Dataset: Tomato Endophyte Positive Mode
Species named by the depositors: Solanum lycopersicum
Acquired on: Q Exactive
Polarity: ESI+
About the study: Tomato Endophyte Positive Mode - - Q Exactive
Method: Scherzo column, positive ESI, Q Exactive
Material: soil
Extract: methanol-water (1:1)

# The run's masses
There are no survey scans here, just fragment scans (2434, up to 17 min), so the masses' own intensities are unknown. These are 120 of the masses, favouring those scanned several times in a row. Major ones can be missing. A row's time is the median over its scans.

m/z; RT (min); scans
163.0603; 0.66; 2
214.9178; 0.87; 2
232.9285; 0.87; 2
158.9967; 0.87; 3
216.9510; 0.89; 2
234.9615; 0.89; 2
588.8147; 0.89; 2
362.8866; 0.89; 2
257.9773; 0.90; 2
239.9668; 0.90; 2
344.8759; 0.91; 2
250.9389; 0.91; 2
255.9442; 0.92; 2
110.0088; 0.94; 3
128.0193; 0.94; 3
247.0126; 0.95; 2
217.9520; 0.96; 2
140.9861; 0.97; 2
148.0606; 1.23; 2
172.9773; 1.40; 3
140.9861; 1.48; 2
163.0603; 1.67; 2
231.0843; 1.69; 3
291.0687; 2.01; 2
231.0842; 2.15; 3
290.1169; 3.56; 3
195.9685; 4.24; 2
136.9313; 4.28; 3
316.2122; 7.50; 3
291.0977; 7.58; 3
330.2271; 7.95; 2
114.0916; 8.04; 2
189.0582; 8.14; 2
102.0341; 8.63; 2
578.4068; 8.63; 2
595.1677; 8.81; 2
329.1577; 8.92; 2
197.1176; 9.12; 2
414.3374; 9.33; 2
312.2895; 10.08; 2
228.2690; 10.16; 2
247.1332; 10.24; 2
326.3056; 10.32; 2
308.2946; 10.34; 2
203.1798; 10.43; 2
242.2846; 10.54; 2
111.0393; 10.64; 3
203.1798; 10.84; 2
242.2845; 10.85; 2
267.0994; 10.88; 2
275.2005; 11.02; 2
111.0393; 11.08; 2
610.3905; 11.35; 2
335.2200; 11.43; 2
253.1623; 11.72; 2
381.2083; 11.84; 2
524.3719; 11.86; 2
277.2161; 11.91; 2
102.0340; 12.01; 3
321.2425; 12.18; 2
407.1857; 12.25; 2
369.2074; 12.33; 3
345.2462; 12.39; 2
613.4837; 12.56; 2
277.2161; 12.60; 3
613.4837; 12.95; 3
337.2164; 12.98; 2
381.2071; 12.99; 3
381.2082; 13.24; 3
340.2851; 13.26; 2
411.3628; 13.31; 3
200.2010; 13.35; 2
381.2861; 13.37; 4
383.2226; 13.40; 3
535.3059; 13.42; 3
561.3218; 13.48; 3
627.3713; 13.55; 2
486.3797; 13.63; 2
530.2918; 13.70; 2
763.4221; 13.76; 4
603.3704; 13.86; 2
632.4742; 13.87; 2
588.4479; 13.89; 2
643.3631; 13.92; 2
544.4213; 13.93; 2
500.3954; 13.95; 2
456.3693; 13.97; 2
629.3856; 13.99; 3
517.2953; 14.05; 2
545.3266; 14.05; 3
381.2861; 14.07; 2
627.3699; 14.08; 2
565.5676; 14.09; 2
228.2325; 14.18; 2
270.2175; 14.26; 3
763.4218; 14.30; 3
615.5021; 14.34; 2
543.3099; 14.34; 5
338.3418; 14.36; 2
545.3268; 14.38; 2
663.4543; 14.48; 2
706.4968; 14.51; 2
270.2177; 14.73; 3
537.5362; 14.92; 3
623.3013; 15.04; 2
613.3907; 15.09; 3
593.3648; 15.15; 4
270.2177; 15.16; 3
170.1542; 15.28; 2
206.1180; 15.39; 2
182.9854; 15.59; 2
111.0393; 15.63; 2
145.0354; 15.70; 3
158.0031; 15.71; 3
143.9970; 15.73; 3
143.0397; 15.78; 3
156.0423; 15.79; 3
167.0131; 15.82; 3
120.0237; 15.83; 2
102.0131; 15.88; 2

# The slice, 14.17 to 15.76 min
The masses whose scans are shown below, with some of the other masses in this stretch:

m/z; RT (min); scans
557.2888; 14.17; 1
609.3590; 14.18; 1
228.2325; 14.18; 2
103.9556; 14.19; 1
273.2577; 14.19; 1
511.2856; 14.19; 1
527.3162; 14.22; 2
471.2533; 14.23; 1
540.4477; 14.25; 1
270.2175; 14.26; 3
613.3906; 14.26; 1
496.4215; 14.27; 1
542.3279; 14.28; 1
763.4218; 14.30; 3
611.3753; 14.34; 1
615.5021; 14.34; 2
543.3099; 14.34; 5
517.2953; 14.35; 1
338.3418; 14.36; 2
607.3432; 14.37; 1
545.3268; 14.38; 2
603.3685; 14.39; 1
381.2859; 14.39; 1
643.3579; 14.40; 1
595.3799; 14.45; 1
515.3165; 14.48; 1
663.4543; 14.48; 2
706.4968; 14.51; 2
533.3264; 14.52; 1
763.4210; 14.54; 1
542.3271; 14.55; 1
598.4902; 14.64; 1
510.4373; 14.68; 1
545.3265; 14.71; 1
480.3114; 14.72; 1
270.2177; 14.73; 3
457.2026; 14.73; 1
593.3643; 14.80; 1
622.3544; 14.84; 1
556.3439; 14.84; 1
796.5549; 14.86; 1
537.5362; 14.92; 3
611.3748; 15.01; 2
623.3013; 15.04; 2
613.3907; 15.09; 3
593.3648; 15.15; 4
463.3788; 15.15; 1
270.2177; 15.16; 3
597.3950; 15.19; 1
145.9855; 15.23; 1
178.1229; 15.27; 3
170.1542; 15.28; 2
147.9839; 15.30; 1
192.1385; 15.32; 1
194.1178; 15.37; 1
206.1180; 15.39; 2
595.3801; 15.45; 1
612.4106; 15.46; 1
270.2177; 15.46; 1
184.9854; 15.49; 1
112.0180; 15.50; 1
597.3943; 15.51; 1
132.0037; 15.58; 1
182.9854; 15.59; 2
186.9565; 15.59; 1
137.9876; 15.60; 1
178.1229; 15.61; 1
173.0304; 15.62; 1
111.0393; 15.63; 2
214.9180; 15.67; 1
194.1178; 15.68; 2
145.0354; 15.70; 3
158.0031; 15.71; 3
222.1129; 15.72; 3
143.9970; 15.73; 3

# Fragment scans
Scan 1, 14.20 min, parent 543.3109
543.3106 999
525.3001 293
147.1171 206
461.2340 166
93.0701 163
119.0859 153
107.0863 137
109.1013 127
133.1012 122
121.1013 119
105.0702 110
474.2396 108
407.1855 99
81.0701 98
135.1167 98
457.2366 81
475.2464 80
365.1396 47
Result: Best ion formula, uncertain: C35H43O5+. Estimated probability 0.50.
Peak assignments:
81.0701 C6H9+
93.0701 C7H9+
105.0702 C8H9+
107.0863 C8H11+
109.1013 C8H13+
119.0859 C9H11+
121.1013 C9H13+
133.1012 C10H13+
135.1167 C10H15+
147.1171 C11H15+
365.1396 C22H21O5+
407.1855 C25H27O5+
457.2366 C30H33O4+
461.2340 C29H33O5+
474.2396 C30H34O5+•
475.2464 C30H35O5+
525.3001 C35H41O4+
543.3106 precursor

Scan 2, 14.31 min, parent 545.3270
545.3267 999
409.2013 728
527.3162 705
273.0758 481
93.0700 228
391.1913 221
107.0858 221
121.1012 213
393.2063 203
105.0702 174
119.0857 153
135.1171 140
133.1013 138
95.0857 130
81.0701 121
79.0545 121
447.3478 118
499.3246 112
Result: Best ion formula, uncertain: C35H45O5+. Estimated probability 0.54.
Peak assignments:
79.0545 C6H7+
81.0701 C6H9+
93.0700 C7H9+
95.0857 C7H11+
105.0702 C8H9+
107.0858 C8H11+
119.0857 C9H11+
121.1012 C9H13+
133.1013 C10H13+
135.1171 C10H15+
273.0758 C15H13O5+
391.1913 C25H27O4+
393.2063 C25H29O4+
409.2013 C25H29O5+
527.3162 C35H43O4+
545.3267 precursor

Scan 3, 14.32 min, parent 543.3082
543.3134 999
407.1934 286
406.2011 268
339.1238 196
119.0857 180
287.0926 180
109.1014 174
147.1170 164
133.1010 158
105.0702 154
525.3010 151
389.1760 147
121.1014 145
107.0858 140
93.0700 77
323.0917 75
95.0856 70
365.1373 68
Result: Fragments with one fitting formula: 147.1170 C11H15+, 133.1010 C10H13+, 121.1014 C9H13+, 119.0857 C9H11+, 109.1014 C8H13+, 107.0858 C8H11+, 105.0702 C8H9+, 95.0856 C7H11+, 93.0700 C7H9+. Formula candidates: C27H47N2O7S+, score 0.17.

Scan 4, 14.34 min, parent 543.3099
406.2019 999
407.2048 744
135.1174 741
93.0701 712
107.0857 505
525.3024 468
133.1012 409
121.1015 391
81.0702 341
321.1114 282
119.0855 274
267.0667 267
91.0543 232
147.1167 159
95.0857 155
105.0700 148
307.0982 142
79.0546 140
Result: Fragments with one fitting formula: 147.1167 C11H15+, 135.1174 C10H15+, 133.1012 C10H13+, 121.1015 C9H13+, 119.0855 C9H11+, 107.0857 C8H11+, 105.0700 C8H9+, 95.0857 C7H11+, 93.0701 C7H9+, 91.0543 C7H7+, 81.0702 C6H9+, 79.0546 C6H7+. Often a marker: 91.0543 (benzyl or tropylium); isomers are possible.

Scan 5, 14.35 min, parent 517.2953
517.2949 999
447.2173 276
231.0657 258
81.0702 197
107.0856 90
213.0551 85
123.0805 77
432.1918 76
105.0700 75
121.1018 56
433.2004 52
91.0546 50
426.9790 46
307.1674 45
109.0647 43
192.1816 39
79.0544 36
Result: Formula candidates: C33H41O5+, score 0.77; C26H46O8P+, score 0.08. Under C33H41O5+: assigned product ions: 447.2173 C28H31O5+, 433.2004 C27H29O5+, 231.0657 C13H11O4+, 213.0551 C13H9O3+, 123.0805 C8H11O+, 121.1018 C9H13+, 109.0647 C7H9O+, 107.0856 C8H11+, 105.0700 C8H9+, 91.0546 C7H7+, 81.0702 C6H9+, 79.0544 C6H7+.

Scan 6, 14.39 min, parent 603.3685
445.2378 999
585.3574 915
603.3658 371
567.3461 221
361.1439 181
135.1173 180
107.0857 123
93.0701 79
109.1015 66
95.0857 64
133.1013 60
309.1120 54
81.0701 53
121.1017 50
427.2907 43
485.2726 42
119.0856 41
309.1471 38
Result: The ion is C38H51O6+. Estimated probability 0.98.
Peak assignments:
81.0701 C6H9+
93.0701 C7H9+
95.0857 C7H11+
107.0857 C8H11+
109.1015 C8H13+
119.0856 C9H11+
121.1017 C9H13+
133.1013 C10H13+
135.1173 C10H15+
309.1120 C19H17O4+
361.1439 C23H21O4+
445.2378 C29H33O4+
567.3461 C38H47O4+
585.3574 C38H49O5+
603.3658 precursor

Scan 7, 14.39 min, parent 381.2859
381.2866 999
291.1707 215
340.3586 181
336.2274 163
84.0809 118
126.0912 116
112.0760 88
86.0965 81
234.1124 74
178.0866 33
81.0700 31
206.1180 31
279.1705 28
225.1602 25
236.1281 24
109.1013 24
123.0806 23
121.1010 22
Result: Best ion formula, uncertain: C20H37N4O3+. This scan alone may not settle the call. Estimated probability 0.75.
Peak assignments:
81.0700 C6H9+
84.0809 C5H10N+
86.0965 C5H12N+
109.1013 C8H13+
112.0760 C6H10NO+
121.1010 C9H13+
123.0806 C8H11O+
126.0912 C7H12NO+
178.0866 C10H12NO2+
206.1180 C12H16NO2+
225.1602 C12H21N2O2+
236.1281 C13H18NO3+
279.1705 C15H23N2O3+
336.2274 C18H30N3O3+
381.2866 precursor

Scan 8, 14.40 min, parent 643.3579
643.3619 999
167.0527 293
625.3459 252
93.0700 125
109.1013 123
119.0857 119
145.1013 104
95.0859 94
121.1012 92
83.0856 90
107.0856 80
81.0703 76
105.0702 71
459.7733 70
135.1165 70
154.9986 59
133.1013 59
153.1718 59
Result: Losses from the precursor: H2O to 625.3459. Fragments with one fitting formula: 145.1013 C11H13+, 135.1165 C10H15+, 133.1013 C10H13+, 121.1012 C9H13+, 119.0857 C9H11+, 109.1013 C8H13+, 107.0856 C8H11+, 105.0702 C8H9+, 95.0859 C7H11+, 93.0700 C7H9+, 83.0856 C6H11+, 81.0703 C6H9+.

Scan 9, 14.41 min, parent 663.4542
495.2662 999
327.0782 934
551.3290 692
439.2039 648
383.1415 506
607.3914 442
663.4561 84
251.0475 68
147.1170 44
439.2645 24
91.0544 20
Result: Losses from the precursor: C4H8 to 607.3914. Formula candidates: C42H64O4P+, score 0.56. Top candidate: [M+H]+ of C42H63O4P. Under C42H64O4P+: assigned ions: 607.3914 C38H56O4P+, 551.3290 C34H48O4P+, 495.2662 C30H40O4P+, 439.2039 C26H32O4P+, 383.1415 C22H24O4P+, 327.0782 C18H16O4P+, 251.0475 C12H12O4P+, 147.1170 C11H15+.

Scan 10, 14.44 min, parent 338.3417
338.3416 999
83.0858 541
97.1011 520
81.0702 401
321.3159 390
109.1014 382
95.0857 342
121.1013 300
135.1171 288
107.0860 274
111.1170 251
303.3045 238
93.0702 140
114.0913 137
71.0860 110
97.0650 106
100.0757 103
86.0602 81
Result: C22H44NO+; most likely C22H43NO as [M+H]+. No structure assigned. Estimated probability 0.95. Class: Fatty Acyls.
Peak assignments:
71.0860 C5H11+
81.0702 C6H9+
83.0858 C6H11+
86.0602 C4H8NO+
93.0702 C7H9+
95.0857 C7H11+
97.0650 C6H9O+
97.1011 C7H13+
100.0757 C5H10NO+
107.0860 C8H11+
109.1014 C8H13+
111.1170 C8H15+
114.0913 C6H12NO+
121.1013 C9H13+
135.1171 C10H15+
303.3045 C22H39+
321.3159 C22H41O+
338.3416 precursor

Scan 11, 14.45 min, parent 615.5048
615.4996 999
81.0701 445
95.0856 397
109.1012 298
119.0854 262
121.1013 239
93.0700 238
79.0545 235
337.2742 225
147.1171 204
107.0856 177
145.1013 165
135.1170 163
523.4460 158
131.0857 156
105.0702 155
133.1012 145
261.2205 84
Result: Fragments with one fitting formula: 147.1171 C11H15+, 145.1013 C11H13+, 135.1170 C10H15+, 133.1012 C10H13+, 131.0857 C10H11+, 121.1013 C9H13+, 119.0854 C9H11+, 109.1012 C8H13+, 107.0856 C8H11+, 105.0702 C8H9+, 95.0856 C7H11+, 93.0700 C7H9+, 81.0701 C6H9+, 79.0545 C6H7+. Formula candidates: C33H67N4O6+, score 0.10.

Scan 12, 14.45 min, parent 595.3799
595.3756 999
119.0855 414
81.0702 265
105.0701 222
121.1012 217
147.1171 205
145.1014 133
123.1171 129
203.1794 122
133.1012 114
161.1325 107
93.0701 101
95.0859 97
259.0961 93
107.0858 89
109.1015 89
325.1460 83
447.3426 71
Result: Fragments with one fitting formula: 161.1325 C12H17+, 147.1171 C11H15+, 145.1014 C11H13+, 133.1012 C10H13+, 123.1171 C9H15+, 121.1012 C9H13+, 119.0855 C9H11+, 109.1015 C8H13+, 107.0858 C8H11+, 105.0701 C8H9+, 95.0859 C7H11+, 93.0701 C7H9+, 81.0702 C6H9+. Formula candidates: C28H55N2O11+, score 0.12.

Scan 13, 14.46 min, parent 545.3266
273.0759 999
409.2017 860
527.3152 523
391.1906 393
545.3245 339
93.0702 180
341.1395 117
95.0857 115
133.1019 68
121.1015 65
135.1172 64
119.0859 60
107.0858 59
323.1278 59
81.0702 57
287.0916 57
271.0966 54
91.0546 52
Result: Best ion formula, uncertain: C35H45O5+. Estimated probability 0.54.
Peak assignments:
81.0702 C6H9+
91.0546 C7H7+
93.0702 C7H9+
95.0857 C7H11+
107.0858 C8H11+
119.0859 C9H11+
121.1015 C9H13+
133.1019 C10H13+
135.1172 C10H15+
271.0966 C16H15O4+
273.0759 C15H13O5+
287.0916 C16H15O5+
323.1278 C20H19O4+
341.1395 C20H21O5+
391.1906 C25H27O4+
409.2017 C25H29O5+
527.3152 C35H43O4+
545.3245 precursor

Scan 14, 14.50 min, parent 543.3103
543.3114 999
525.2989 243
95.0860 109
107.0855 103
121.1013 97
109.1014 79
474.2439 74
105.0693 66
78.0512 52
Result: Losses from the precursor: H2O to 525.2989. Formula candidates: C27H47N2O7S+, score 0.65. Top candidate: [M+H]+ of C27H46N2O7S. Under C27H47N2O7S+: assigned product ions: 525.2989 C27H45N2O6S+, 121.1013 C9H13+, 109.1014 C8H13+, 107.0855 C8H11+, 105.0693 C8H9+, 95.0860 C7H11+.

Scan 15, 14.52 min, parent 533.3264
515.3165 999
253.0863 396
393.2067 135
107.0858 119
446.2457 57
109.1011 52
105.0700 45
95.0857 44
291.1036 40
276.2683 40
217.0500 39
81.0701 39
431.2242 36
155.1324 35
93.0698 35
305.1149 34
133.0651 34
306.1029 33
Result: Best ion formula, uncertain: C34H45O5+. Estimated probability 0.75.
Ranked candidates for C34H44O5 [M+H]+:
CCCC(=O)OCC(=O)C1CCC2C3CCC4CC(O)(C#Cc5ccc(C(C)=O)cc5)CCC4C3CCC12C (0.08)
CC(C)=CCC1CC2(C)C(=O)C(C(=O)c3ccccc3)=C3OC(C(C)(C)O)CCC1(C)C3(CC=C(C)C)C2=O (0.08)
none of these (0.84)
Peak assignments:
95.0857 C7H11+
105.0700 C8H9+
107.0858 C8H11+
109.1011 C8H13+
253.0863 C16H13O3+
291.1036 C19H15O3+
393.2067 C25H29O4+
515.3165 C34H43O4+

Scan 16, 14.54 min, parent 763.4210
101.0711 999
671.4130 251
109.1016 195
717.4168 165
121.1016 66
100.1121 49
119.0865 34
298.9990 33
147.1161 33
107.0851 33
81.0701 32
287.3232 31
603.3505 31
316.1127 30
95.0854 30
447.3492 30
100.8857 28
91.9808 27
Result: Losses from the precursor: CH2O2 to 717.4168. Fragments with one fitting formula: 121.1016 C9H13+, 109.1016 C8H13+, 101.0711 C4H9N2O+.

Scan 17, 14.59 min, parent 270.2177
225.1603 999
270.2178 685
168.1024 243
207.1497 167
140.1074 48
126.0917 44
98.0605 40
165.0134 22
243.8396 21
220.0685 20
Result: C14H28N3O2+; most likely C14H27N3O2 as [M+H]+. No structure assigned. Estimated probability 0.90.
Peak assignments:
126.0917 C7H12NO+
140.1074 C8H14NO+
168.1024 C9H14NO2+
207.1497 C12H19N2O+
225.1603 C12H21N2O2+
270.2178 precursor

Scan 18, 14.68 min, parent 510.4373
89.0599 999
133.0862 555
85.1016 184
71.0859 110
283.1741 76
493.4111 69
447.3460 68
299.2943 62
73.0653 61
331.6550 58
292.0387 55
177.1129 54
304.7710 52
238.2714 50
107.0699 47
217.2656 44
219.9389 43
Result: C27H60NO7+; most likely C27H56O7 as [M+NH4]+. No structure assigned. Estimated probability 0.95. Class: Organooxygen compounds.
Ranked candidates for C27H56O7 [M+NH4]+:
CCCCCCCCCCCCCCCOCCOCCOCCOCCOCCOCCO (0.50)
none of these (0.50)
Peak assignments:
71.0859 C5H11+
73.0653 C4H9O+
85.1016 C6H13+
107.0699 C4H11O3+
493.4111 C27H57O7+

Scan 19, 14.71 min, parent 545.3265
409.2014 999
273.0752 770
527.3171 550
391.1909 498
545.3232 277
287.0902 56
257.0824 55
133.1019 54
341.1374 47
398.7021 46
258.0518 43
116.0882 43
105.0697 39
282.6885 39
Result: Losses from the precursor: H2O to 527.3171. Formula candidates: C35H45O5+, score 0.90. Under C35H45O5+: fragments: 527.3171 C35H43O4+, 409.2014 C25H29O5+, 391.1909 C25H27O4+, 341.1374 C20H21O5+, 273.0752 C15H13O5+, 257.0824 C15H13O4+, 133.1019 C10H13+.

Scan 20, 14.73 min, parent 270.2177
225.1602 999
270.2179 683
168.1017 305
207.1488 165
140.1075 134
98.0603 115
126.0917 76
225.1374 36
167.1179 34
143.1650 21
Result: C14H28N3O2+; most likely C14H27N3O2 as [M+H]+. No structure assigned. Estimated probability 0.90.
Peak assignments:
98.0603 C5H8NO+
126.0917 C7H12NO+
140.1075 C8H14NO+
168.1017 C9H14NO2+
207.1488 C12H19N2O+
225.1602 C12H21N2O2+
270.2179 precursor

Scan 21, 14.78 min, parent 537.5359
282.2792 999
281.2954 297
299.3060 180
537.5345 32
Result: Likely N-[2-(hexadecanoylamino)ethyl]hexadecanamide, CCCCCCCCCCCCCCCC(=O)NCCNC(=O)CCCCCCCCCCCCCCC or a close isomer (C34H68N2O2, [M+H]+). Estimated probability 0.73. Class: Fatty Acyls.
Peak assignments:
281.2954 C18H37N2+
282.2792 C18H36NO+
299.3060 C18H39N2O+
537.5345 precursor

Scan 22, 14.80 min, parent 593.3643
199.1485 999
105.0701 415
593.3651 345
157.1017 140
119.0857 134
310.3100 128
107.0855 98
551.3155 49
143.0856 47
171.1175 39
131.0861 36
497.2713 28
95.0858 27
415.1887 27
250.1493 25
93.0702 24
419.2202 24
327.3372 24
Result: Fragments with one fitting formula: 157.1017 C12H13+, 119.0857 C9H11+, 107.0855 C8H11+, 105.0701 C8H9+.

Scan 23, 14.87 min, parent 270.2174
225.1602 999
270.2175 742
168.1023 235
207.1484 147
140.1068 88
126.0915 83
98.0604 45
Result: C14H28N3O2+; most likely C14H27N3O2 as [M+H]+. No structure assigned. Estimated probability 0.90.
Peak assignments:
98.0604 C5H8NO+
126.0915 C7H12NO+
140.1068 C8H14NO+
168.1023 C9H14NO2+
225.1602 C12H21N2O2+
270.2175 precursor

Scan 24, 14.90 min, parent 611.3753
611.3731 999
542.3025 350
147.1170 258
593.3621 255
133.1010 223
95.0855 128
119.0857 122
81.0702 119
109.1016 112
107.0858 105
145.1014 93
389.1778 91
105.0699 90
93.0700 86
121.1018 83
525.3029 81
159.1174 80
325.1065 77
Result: Formula candidates: C40H51O5+, score 0.62. Top candidate: [M+H]+ of C40H50O5. Under C40H51O5+: fragments: 593.3621 C40H49O4+, 525.3029 C35H41O4+, 325.1065 C19H17O5+, 159.1174 C12H15+, 147.1170 C11H15+, 145.1014 C11H13+, 133.1010 C10H13+, 121.1018 C9H13+, 119.0857 C9H11+, 109.1016 C8H13+, 107.0858 C8H11+, 105.0699 C8H9+, 95.0855 C7H11+, 93.0700 C7H9+, 81.0702 C6H9+.

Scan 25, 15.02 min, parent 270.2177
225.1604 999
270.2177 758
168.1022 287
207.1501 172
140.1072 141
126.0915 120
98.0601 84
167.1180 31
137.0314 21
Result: C14H28N3O2+; most likely C14H27N3O2 as [M+H]+. No structure assigned. Estimated probability 0.90.
Peak assignments:
98.0601 C5H8NO+
126.0915 C7H12NO+
140.1072 C8H14NO+
168.1022 C9H14NO2+
207.1501 C12H19N2O+
225.1604 C12H21N2O2+
270.2177 precursor

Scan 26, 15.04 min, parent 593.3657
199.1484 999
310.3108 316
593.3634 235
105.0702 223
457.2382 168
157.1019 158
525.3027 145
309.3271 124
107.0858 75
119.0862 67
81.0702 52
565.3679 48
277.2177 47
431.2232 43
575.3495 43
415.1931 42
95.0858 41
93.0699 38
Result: Losses from the precursor: C5H8 to 525.3027. Fragments with one fitting formula: 157.1019 C12H13+, 119.0862 C9H11+, 107.0858 C8H11+, 105.0702 C8H9+, 81.0702 C6H9+. Formula candidates: C28H53N2O11+, score 0.09.

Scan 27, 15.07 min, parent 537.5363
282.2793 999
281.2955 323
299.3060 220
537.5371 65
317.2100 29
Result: Likely N-[2-(hexadecanoylamino)ethyl]hexadecanamide, CCCCCCCCCCCCCCCC(=O)NCCNC(=O)CCCCCCCCCCCCCCC or a close isomer (C34H68N2O2, [M+H]+). Estimated probability 0.72.
Peak assignments:
281.2955 C18H37N2+
282.2793 C18H36NO+
299.3060 C18H39N2O+
537.5371 precursor

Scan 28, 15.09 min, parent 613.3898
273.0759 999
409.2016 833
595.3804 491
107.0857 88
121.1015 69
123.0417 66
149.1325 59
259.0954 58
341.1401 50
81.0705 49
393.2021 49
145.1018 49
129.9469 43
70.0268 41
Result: Losses from the precursor: H2O to 595.3804. Fragments with one fitting formula: 149.1325 C11H17+, 121.1015 C9H13+, 107.0857 C8H11+.

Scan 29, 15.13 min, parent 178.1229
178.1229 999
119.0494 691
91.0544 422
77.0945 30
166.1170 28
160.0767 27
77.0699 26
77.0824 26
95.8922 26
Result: The ion is C11H16NO+. Estimated probability 1.00.
Peak assignments:
91.0544 C7H7+
119.0494 C8H7O+
178.1229 precursor

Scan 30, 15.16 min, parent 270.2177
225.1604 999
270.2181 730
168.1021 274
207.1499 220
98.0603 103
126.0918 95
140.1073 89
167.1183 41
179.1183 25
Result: C14H28N3O2+; most likely C14H27N3O2 as [M+H]+. No structure assigned. Estimated probability 0.90.
Peak assignments:
98.0603 C5H8NO+
126.0918 C7H12NO+
140.1073 C8H14NO+
167.1183 C9H15N2O+
168.1021 C9H14NO2+
207.1499 C12H19N2O+
225.1604 C12H21N2O2+
270.2181 precursor

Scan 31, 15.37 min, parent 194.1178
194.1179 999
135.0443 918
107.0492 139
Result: The ion is C11H16NO2+. Estimated probability 1.00.
Peak assignments:
107.0492 C7H7O+
135.0443 C8H7O2+
194.1179 precursor

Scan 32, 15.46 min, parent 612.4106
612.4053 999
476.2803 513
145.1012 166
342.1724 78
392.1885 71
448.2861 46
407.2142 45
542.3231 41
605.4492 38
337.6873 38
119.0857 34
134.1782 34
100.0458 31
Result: Fragments with one fitting formula: 145.1012 C11H13+, 119.0857 C9H11+.

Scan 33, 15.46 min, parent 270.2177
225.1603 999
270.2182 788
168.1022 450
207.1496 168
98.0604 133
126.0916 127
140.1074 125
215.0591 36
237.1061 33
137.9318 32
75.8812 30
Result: C14H28N3O2+; most likely C14H27N3O2 as [M+H]+. No structure assigned. Estimated probability 0.90.
Peak assignments:
98.0604 C5H8NO+
126.0916 C7H12NO+
140.1074 C8H14NO+
168.1022 C9H14NO2+
207.1496 C12H19N2O+
225.1603 C12H21N2O2+
270.2182 precursor

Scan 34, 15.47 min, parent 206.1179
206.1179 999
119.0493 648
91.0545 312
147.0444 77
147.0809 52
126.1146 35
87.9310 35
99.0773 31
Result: The ion is C12H16NO2+. Estimated probability 1.00.
Peak assignments:
91.0545 C7H7+
119.0493 C8H7O+
147.0444 C9H7O2+
147.0809 C10H11O+
206.1179 precursor

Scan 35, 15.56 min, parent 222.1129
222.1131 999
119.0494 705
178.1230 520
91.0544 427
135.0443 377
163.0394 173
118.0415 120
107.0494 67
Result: The ion is C12H16NO3+. Estimated probability 1.00.
Peak assignments:
91.0544 C7H7+
107.0494 C7H7O+
118.0415 C8H6O+•
119.0494 C8H7O+
135.0443 C8H7O2+
163.0394 C9H7O3+
178.1230 C11H16NO+
222.1131 precursor

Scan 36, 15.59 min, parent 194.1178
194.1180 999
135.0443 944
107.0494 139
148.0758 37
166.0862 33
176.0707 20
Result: The ion is C11H16NO2+. Estimated probability 0.99.
Peak assignments:
107.0494 C7H7O+
135.0443 C8H7O2+
194.1180 precursor

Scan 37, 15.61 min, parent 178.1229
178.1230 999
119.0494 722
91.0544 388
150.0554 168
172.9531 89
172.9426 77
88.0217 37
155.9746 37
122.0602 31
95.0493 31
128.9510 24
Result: The ion is C11H16NO+. Estimated probability 1.00.
Ranked candidates for C11H16NO [M]+:
[(E)-2-(4-hydroxyphenyl)ethenyl]-trimethylazanium, C[N+](C)(C)C=Cc1ccc(O)cc1 (0.12)
trimethyl(phenacyl)azanium, C[N+](C)(C)CC(=O)c1ccccc1 (0.10)
trimethyl-(4-methylbenzoyl)azanium, Cc1ccc(C(=O)[N+](C)(C)C)cc1 (0.06)
(2-formylphenyl)methyl-trimethylazanium, C[N+](C)(C)Cc1ccccc1C=O (0.05)
none of these (0.67)
Peak assignments:
91.0544 C7H7+
95.0493 C6H7O+
119.0494 C8H7O+
122.0602 C7H8NO+
178.1230 precursor

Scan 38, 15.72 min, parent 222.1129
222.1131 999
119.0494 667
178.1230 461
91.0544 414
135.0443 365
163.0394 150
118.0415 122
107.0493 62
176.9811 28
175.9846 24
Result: The ion is C12H16NO3+. Estimated probability 1.00.
Peak assignments:
91.0544 C7H7+
107.0493 C7H7O+
118.0415 C8H6O+•
119.0494 C8H7O+
135.0443 C8H7O2+
163.0394 C9H7O3+
178.1230 C11H16NO+
222.1131 precursor

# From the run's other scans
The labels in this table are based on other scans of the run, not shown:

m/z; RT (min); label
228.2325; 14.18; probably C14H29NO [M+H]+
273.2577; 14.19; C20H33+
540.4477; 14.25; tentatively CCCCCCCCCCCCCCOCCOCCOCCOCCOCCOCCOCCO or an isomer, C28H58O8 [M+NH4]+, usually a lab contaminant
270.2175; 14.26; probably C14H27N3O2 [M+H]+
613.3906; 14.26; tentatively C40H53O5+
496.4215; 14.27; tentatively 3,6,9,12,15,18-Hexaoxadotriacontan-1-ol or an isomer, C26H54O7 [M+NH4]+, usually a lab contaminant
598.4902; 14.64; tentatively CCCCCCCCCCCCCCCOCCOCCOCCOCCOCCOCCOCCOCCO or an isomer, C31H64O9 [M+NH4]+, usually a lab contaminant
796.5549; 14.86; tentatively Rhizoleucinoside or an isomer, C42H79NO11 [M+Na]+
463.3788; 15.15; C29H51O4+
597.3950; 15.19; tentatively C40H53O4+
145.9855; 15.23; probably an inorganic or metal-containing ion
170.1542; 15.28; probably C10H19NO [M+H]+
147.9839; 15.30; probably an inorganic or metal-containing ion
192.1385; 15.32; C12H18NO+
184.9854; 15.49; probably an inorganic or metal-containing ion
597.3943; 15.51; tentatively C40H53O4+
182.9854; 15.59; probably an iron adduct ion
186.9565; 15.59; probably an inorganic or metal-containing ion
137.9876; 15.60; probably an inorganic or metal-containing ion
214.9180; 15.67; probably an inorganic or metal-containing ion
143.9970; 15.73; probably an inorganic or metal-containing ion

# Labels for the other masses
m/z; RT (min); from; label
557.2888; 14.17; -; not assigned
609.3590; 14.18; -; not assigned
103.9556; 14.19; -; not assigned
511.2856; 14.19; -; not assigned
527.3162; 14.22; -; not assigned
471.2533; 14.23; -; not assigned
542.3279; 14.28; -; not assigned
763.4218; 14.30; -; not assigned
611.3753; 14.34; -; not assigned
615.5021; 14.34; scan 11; not assigned
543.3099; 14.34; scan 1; tentatively C35H43O5+
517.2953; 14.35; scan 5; not assigned
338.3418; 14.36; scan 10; probably C22H43NO [M+H]+
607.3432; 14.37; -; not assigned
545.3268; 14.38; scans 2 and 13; tentatively C35H45O5+
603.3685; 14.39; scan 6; C38H51O6+
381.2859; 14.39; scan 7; tentatively C20H37N4O3+
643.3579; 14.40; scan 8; not assigned
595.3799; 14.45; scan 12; not assigned
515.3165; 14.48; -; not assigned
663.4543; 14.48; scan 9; not assigned
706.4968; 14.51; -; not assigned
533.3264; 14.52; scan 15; tentatively C34H45O5+
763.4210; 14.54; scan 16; not assigned
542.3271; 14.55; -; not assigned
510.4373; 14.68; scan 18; probably C27H56O7 [M+NH4]+
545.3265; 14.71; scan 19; not assigned
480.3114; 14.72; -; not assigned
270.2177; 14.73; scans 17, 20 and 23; probably C14H27N3O2 [M+H]+
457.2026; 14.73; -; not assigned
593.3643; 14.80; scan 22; not assigned
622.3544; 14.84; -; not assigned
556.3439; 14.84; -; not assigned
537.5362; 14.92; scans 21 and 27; likely N-[2-(hexadecanoylamino)ethyl]hexadecanamide or an isomer, C34H68N2O2 [M+H]+, usually a lab contaminant
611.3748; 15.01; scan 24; not assigned
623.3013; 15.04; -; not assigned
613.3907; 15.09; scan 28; not assigned
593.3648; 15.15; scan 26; not assigned
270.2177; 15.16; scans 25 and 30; probably C14H27N3O2 [M+H]+
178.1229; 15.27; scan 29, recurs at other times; C11H16NO+ (perhaps background, or a peak's tail)
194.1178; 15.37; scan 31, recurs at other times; C11H16NO2+ (perhaps background, or a peak's tail)
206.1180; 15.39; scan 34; C12H16NO2+
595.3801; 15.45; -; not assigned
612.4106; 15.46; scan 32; not assigned
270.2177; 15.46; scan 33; probably C14H27N3O2 [M+H]+
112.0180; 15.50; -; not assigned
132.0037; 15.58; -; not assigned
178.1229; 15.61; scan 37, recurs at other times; C11H16NO+ (perhaps background, or a peak's tail)
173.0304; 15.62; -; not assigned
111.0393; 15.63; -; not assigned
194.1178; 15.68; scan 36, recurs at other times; C11H16NO2+ (perhaps background, or a peak's tail)
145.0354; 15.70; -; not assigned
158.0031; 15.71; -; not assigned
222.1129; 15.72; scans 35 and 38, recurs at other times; C12H16NO3+ (perhaps background, or a peak's tail)